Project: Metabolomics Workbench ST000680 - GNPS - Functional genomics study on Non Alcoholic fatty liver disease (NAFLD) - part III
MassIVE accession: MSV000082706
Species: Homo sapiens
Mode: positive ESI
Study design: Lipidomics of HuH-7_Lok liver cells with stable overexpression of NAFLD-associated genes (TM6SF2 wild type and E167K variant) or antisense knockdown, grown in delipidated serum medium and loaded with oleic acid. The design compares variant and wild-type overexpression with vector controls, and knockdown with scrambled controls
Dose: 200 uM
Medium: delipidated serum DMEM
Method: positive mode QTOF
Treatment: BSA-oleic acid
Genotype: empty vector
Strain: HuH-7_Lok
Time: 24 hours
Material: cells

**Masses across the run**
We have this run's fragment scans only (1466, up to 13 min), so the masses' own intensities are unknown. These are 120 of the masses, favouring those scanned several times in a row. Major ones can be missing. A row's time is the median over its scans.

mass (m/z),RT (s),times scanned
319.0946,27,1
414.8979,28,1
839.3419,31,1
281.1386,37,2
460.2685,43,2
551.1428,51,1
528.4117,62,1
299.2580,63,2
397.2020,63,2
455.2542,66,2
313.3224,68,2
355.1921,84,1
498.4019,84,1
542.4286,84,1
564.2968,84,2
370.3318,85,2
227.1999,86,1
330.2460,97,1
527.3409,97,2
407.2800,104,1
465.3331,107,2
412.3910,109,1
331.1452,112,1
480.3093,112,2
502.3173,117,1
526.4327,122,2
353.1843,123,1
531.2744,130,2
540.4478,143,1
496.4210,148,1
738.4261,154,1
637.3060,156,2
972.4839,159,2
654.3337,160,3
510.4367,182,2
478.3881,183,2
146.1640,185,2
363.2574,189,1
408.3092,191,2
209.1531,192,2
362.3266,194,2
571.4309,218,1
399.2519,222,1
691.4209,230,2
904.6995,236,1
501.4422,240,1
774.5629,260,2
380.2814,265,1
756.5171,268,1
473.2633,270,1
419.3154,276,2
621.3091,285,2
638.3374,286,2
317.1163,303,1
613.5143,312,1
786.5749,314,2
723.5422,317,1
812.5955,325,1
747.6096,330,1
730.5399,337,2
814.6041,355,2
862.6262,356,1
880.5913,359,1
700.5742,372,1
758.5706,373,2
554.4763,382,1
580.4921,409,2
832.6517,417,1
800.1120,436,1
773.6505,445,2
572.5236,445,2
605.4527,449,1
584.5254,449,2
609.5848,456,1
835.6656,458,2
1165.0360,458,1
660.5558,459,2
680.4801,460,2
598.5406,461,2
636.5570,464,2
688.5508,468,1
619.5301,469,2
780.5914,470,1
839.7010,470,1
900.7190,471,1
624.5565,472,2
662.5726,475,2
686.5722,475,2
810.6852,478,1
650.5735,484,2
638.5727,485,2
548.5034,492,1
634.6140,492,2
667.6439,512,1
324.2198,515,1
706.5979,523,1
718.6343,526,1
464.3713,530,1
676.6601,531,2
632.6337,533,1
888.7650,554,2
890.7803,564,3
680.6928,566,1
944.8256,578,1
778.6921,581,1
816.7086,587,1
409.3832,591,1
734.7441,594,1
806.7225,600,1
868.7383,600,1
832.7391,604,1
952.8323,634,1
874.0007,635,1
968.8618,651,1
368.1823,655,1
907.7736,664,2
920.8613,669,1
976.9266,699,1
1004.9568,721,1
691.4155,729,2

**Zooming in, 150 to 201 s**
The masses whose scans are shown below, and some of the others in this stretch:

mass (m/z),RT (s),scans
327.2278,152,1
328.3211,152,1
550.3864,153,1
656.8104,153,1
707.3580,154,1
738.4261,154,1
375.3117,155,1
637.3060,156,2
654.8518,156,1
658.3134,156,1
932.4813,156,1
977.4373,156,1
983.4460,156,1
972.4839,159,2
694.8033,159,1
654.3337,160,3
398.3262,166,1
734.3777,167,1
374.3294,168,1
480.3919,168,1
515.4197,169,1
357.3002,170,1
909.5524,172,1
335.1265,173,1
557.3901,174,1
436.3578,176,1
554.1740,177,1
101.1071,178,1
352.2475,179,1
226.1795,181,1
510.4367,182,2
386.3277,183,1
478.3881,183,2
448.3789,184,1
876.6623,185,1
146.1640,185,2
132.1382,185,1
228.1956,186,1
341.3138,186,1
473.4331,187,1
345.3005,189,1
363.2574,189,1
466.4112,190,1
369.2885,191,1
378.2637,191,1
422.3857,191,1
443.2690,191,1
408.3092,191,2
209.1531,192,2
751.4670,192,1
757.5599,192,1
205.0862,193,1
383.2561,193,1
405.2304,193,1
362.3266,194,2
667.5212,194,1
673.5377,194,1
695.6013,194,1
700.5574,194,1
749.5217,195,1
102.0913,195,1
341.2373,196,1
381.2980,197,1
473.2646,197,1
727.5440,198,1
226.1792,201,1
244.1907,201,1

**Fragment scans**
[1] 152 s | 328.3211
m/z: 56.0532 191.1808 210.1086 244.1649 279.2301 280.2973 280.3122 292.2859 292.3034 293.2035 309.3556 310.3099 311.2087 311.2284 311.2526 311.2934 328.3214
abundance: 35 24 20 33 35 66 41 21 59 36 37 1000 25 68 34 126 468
Ion formula C20H42NO2+; adduct and structure open.
Peak assignments:
- 328.3214 = precursor
- 311.2934 = C20H39O2+ (loss of NH3)
- 310.3099 = C20H40NO+ (loss of H2O)
Possible structures for C20H41NO2 [M+H]+ (probability):
- N,N-Dimethylsphingosine, CCCCCCCCCCCCCC=CC(O)C(CO)N(C)C 0.22
- 6-(tetradecylamino)hexanoic acid, CCCCCCCCCCCCCCNCCCCCC(=O)O 0.05
- NAE 18:0, CCCCCCCCCCCCCCCCCC(=O)NCCO 0.04
- something else 0.69

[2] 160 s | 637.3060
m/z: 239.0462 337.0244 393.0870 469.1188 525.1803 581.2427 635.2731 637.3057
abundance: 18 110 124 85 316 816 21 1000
Best ion formula, uncertain: C33H51O8P2+. Another ion of the same compound would help confirm this.
Peak assignments:
- 637.3057 = precursor
- 581.2427 = C29H43O8P2+ (loss of C4H8)
- 525.1803 = C25H35O8P2+
- 469.1188 = C21H27O8P2+
- 393.0870 = C15H23O8P2+

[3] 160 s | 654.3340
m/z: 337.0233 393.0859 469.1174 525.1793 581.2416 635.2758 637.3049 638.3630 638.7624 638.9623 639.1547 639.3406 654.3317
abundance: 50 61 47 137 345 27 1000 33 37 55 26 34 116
[M+NH4]+ of C33H50O8P2; best candidate, uncertain: CC(C)(C)c1ccc(OP2(=O)OCC3(CO2)COP(=O)(Oc2ccc(C(C)(C)C)cc2C(C)(C)C)OC3)c(C(C)(C)C)c1.
Peak assignments:
- 654.3317 = precursor
- 637.3049 = C33H51O8P2+ (loss of NH3)
- 581.2416 = C29H43O8P2+ (loss of C4H11N)
- 525.1793 = C25H35O8P2+
- 469.1174 = C21H27O8P2+
- 393.0859 = C15H23O8P2+
- 337.0233 = C11H15O8P2+
Possible structures for C33H50O8P2 [M+NH4]+ (probability):
- CC(C)(C)c1ccc(OP2(=O)OCC3(CO2)COP(=O)(Oc2ccc(C(C)(C)C)cc2C(C)(C)C)OC3)c(C(C)(C)C)c1 0.63
- something else 0.37

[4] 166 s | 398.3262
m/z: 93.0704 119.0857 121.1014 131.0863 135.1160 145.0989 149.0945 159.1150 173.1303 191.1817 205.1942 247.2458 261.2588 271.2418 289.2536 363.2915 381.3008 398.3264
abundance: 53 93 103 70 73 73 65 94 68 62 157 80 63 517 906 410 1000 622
Ion formula C23H44NO4+; adduct and structure open.
Peak assignments:
- 398.3264 = precursor
- 381.3008 = C23H41O4+ (loss of NH3)
- 363.2915 = C23H39O3+ (loss of H2O + NH3)
- 289.2536 = C20H33O+
- 271.2418 = C20H31+
- 261.2588 = C19H33+
- 205.1942 = C15H25+
- 135.1160 = C10H15+
- 131.0863 = C10H11+
- 121.1014 = C9H13+
- 119.0857 = C9H11+
- 93.0704 = C7H9+

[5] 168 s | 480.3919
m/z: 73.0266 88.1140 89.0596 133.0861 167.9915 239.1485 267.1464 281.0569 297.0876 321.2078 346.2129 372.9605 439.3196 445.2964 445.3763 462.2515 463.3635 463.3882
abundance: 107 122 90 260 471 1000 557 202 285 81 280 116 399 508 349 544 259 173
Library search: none. Formula: undetermined. Fragments with one fitting formula: 133.0861 C6H13O3+, 89.0596 C4H9O2+.

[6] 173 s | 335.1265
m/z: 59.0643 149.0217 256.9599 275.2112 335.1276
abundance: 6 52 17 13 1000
Likely Benzyl butyl phthalate, CCCCOC(=O)c1ccccc1C(=O)OCc1ccccc1 or a close isomer (C19H20O4, [M+Na]+). Likely class: Benzene and substituted derivatives. Another ion of the same compound would help confirm this.
Peak assignments:
- 335.1276 = precursor
- 149.0217 = C6H6NaO3+

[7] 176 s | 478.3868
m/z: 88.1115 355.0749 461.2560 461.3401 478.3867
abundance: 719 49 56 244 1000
Best ion formula, uncertain: C29H52NO4+. This scan alone may not settle the call.
Peak assignments:
- 478.3867 = precursor
- 88.1115 = C5H14N+

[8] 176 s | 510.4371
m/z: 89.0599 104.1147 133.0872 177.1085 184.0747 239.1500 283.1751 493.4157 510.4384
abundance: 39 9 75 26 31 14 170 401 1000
Best ion formula, uncertain: C27H60NO7+. This spectrum alone may not be enough to confirm it.

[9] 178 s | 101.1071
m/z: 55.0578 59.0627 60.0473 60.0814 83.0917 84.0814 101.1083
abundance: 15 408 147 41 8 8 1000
Ion C5H13N2+, likely [M+H]+ of C5H12N2; structure open.

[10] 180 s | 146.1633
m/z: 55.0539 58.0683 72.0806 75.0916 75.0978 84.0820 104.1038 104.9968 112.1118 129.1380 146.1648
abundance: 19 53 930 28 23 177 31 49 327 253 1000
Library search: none. Formula: undetermined. Mass differences fit NH3 to 129.1380. Fragments with one fitting formula: 129.1380 C7H17N2+, 72.0806 C4H10N+.

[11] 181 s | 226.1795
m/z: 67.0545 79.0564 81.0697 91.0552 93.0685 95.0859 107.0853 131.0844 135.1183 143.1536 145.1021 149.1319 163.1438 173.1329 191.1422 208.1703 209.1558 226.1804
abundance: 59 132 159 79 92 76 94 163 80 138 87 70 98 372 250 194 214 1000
Ion formula C13H24NO2+; adduct and structure open.
Peak assignments:
- 226.1804 = precursor
- 208.1703 = C13H22NO+ (loss of H2O)
- 191.1422 = C13H19O+ (loss of H2O + NH3)
- 173.1329 = C13H17+ (loss of 2 H2O + NH3)
- 149.1319 = C11H17+ (loss of C2H7NO2)
- 145.1021 = C11H13+
- 107.0853 = C8H11+
- 95.0859 = C7H11+
- 81.0697 = C6H9+
- 67.0545 = C5H7+

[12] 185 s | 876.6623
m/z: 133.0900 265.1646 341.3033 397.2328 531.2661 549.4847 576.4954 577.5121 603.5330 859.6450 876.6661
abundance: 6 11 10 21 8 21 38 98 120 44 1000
Best ion formula, uncertain: C44H94NO15+. This spectrum alone may not be enough to confirm it.

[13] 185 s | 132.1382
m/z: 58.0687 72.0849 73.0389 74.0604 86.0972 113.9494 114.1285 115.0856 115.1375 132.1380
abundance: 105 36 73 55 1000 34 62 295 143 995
Ion C7H18NO+, likely [M+H]+ of C7H17NO; structure open.
Peak assignments:
- 132.1380 = precursor
- 114.1285 = C7H16N+ (loss of H2O)
- 86.0972 = C5H12N+ (loss of C2H6O)
- 74.0604 = C3H8NO+ (loss of C4H10)

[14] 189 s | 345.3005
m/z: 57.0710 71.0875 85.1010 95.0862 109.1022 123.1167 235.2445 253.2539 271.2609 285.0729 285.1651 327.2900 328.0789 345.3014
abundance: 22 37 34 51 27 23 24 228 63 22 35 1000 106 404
Ion C20H41O4+, likely [M+H]+ of C20H40O4; structure open. Likely class: Glycerolipids. This scan alone may not settle the call.
Peak assignments:
- 345.3014 = precursor
- 327.2900 = C20H39O3+ (loss of H2O)
- 253.2539 = C17H33O+ (loss of C3H8O3)
- 95.0862 = C7H11+

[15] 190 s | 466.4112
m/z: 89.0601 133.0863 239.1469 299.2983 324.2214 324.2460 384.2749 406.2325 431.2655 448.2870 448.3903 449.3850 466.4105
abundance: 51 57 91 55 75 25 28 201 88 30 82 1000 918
Ion C25H56NO6+, likely [M+NH4]+ of C25H52O6; structure open. Likely class: Organooxygen compounds. This scan alone may not settle the call.
Peak assignments:
- 466.4105 = precursor
- 449.3850 = C25H53O6+ (loss of NH3)
Possible structures for C25H52O6 [M+NH4]+ (probability):
- CCCCCCCCCCCCCCCOCCOCCOCCOCCOCCO 0.48
- something else 0.52

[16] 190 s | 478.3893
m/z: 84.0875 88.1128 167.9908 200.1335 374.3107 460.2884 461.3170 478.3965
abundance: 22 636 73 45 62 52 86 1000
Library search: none. Ranked ion formulas (unconfirmed): C29H52NO4+, score 0.29. Fragments with one fitting formula: 88.1128 C5H14N+.

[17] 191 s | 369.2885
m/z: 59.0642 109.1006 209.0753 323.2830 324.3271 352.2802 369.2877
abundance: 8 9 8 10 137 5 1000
Best ion formula, uncertain: C20H43NaO2P+. Another ion of the same compound would help confirm this.

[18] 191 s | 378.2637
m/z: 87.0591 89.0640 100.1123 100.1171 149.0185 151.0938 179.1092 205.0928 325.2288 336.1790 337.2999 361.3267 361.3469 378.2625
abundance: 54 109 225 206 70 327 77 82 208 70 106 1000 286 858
Best ion formula, uncertain: C22H36NO4+.

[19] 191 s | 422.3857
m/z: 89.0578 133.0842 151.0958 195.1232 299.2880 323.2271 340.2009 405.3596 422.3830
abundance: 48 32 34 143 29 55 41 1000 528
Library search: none. Formula: undetermined. Mass differences fit NH3 to 405.3596.

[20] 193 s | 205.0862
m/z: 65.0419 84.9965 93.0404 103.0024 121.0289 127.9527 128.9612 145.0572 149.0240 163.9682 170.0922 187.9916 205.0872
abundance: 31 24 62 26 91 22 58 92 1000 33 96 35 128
Likely Monobutyl phthalate, CCCCOC(=O)c1ccccc1C(=O)O or a close isomer (C12H14O4, [M+H-H2O]+). Likely class: Benzene and substituted derivatives.
Peak assignments:
- 205.0872 = precursor
- 149.0240 = C8H5O3+ (loss of C4H8)
- 121.0289 = C7H5O2+ (loss of C5H8O)
Possible structures for C12H14O4 [M+H-H2O]+ (probability):
- Monobutyl phthalate, CCCCOC(=O)c1ccccc1C(=O)O 0.38
- something else 0.62

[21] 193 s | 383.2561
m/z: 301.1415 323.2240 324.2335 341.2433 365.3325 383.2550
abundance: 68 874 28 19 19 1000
Comes out with scan 14, and together they fit one molecule, C20H40O4, as [M+H]+ there and [M+K]+ here. That would make the ion C20H40KO4+.

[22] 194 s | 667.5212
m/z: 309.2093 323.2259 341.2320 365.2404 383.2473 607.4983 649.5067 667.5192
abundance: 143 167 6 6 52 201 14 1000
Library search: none. Ranked ion formulas (unconfirmed): C36H77O6P2+, score 0.21. Mass differences fit C2H4O2 to 607.4983.

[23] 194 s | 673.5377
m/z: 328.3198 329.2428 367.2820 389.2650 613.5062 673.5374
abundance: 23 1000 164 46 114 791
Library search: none. Ranked ion formulas (unconfirmed): C37H73N2O8+, score 0.08.

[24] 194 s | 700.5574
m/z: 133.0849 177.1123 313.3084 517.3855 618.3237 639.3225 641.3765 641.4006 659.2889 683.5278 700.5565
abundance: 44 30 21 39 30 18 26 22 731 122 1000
Best ion formula, uncertain: C36H78NO11+.

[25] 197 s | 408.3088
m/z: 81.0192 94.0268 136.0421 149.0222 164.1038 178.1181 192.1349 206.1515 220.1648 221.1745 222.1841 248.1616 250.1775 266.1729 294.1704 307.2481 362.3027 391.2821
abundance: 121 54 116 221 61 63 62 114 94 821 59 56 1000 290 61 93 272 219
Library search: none. Formula: undetermined. Mass differences fit NH3 to 391.2821, CH2O2 to 362.3027.

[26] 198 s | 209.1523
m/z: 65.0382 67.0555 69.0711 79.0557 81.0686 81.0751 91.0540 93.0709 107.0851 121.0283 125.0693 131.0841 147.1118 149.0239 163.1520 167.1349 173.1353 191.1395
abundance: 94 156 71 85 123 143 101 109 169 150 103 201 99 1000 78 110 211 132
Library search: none. Formula: undetermined. Fragments with one fitting formula: 107.0851 C8H11+, 91.0540 C7H7+, 65.0382 C5H5+.

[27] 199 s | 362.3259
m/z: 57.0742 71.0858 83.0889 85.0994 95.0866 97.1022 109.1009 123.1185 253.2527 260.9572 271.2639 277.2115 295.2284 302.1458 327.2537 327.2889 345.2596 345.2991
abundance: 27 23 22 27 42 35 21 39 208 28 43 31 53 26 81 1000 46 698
Likely the lipid MG 17:0 (C20H40O4, [M+NH4]+).
Peak assignments:
- 345.2991 = C20H41O4+ (loss of NH3)
- 327.2889 = C20H39O3+ (loss of H2O + NH3)
- 271.2639 = C17H35O2+ (loss of C3H9NO2)
- 253.2527 = C17H33O+

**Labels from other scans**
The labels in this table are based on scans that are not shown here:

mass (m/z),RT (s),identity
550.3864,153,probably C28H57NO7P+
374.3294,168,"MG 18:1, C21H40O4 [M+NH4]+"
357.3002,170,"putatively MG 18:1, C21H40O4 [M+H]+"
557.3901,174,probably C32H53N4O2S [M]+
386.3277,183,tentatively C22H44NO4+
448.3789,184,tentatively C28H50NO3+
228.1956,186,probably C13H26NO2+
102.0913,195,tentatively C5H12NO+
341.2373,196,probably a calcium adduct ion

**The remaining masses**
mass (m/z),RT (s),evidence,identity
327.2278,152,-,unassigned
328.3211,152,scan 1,C20H42NO2+
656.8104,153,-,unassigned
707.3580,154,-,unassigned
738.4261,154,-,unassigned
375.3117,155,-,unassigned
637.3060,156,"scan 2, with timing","probably [M+H]+ of the molecule that gives 654.3337 (C33H50O8P2), usually a lab contaminant"
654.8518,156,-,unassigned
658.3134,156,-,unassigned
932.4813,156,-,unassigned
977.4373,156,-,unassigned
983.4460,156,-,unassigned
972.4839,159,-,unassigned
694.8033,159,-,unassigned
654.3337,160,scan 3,"tentatively CC(C)(C)c1ccc(OP2(=O)OCC3(CO2)COP(=O)(Oc2ccc(C(C)(C)C)cc2C(C)(C)C)OC3)c(C(C)(C)C)c1, C33H50O8P2 [M+NH4]+, usually a lab contaminant"
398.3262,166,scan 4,C23H44NO4+
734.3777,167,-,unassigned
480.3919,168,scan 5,unassigned
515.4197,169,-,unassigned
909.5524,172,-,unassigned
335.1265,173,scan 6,"likely Benzyl butyl phthalate or an isomer, C19H20O4 [M+Na]+, usually a lab contaminant"
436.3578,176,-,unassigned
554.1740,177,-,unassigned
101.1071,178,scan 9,probably C5H12N2 [M+H]+
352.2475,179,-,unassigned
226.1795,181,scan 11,C13H24NO2+
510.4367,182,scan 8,tentatively C27H60NO7+
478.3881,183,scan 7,tentatively C29H52NO4+
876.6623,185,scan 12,tentatively C44H94NO15+
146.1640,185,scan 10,unassigned
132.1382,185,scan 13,probably C7H17NO [M+H]+
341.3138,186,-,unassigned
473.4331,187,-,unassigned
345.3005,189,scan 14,probably C20H40O4 [M+H]+
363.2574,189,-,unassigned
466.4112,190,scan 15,probably C25H52O6 [M+NH4]+
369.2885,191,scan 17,tentatively C20H43NaO2P+
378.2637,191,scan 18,tentatively C22H36NO4+
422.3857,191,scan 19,unassigned
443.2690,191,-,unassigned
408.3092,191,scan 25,unassigned
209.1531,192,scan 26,unassigned
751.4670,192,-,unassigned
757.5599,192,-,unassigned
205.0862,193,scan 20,"likely Monobutyl phthalate or an isomer, C12H14O4 [M+H-H2O]+, usually a lab contaminant"
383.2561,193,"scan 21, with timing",probably [M+K]+ of the molecule that gives 362.3266 (likely MG 17:0)
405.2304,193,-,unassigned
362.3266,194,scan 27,"likely MG 17:0, C20H40O4 [M+NH4]+"
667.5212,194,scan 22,unassigned
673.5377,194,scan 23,unassigned
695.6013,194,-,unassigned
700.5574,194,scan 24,tentatively C36H78NO11+
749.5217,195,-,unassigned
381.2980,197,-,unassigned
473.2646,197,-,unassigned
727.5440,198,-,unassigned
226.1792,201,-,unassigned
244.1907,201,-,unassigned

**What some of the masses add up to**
- At 160 s, 2 masses probably come from one molecule, tentatively CC(C)(C)c1ccc(OP2(=O)OCC3(CO2)COP(=O)(Oc2ccc(C(C)(C)C)cc2C(C)(C)C)OC3)c(C(C)(C)C)c1 (C33H50O8P2), usually a lab contaminant: 654.3337 [M+NH4]+ and 637.3060 [M+H]+.
- At 194 s, 2 masses probably come from one molecule, likely MG 17:0 (C20H40O4): 362.3266 [M+NH4]+ and 383.2561 [M+K]+.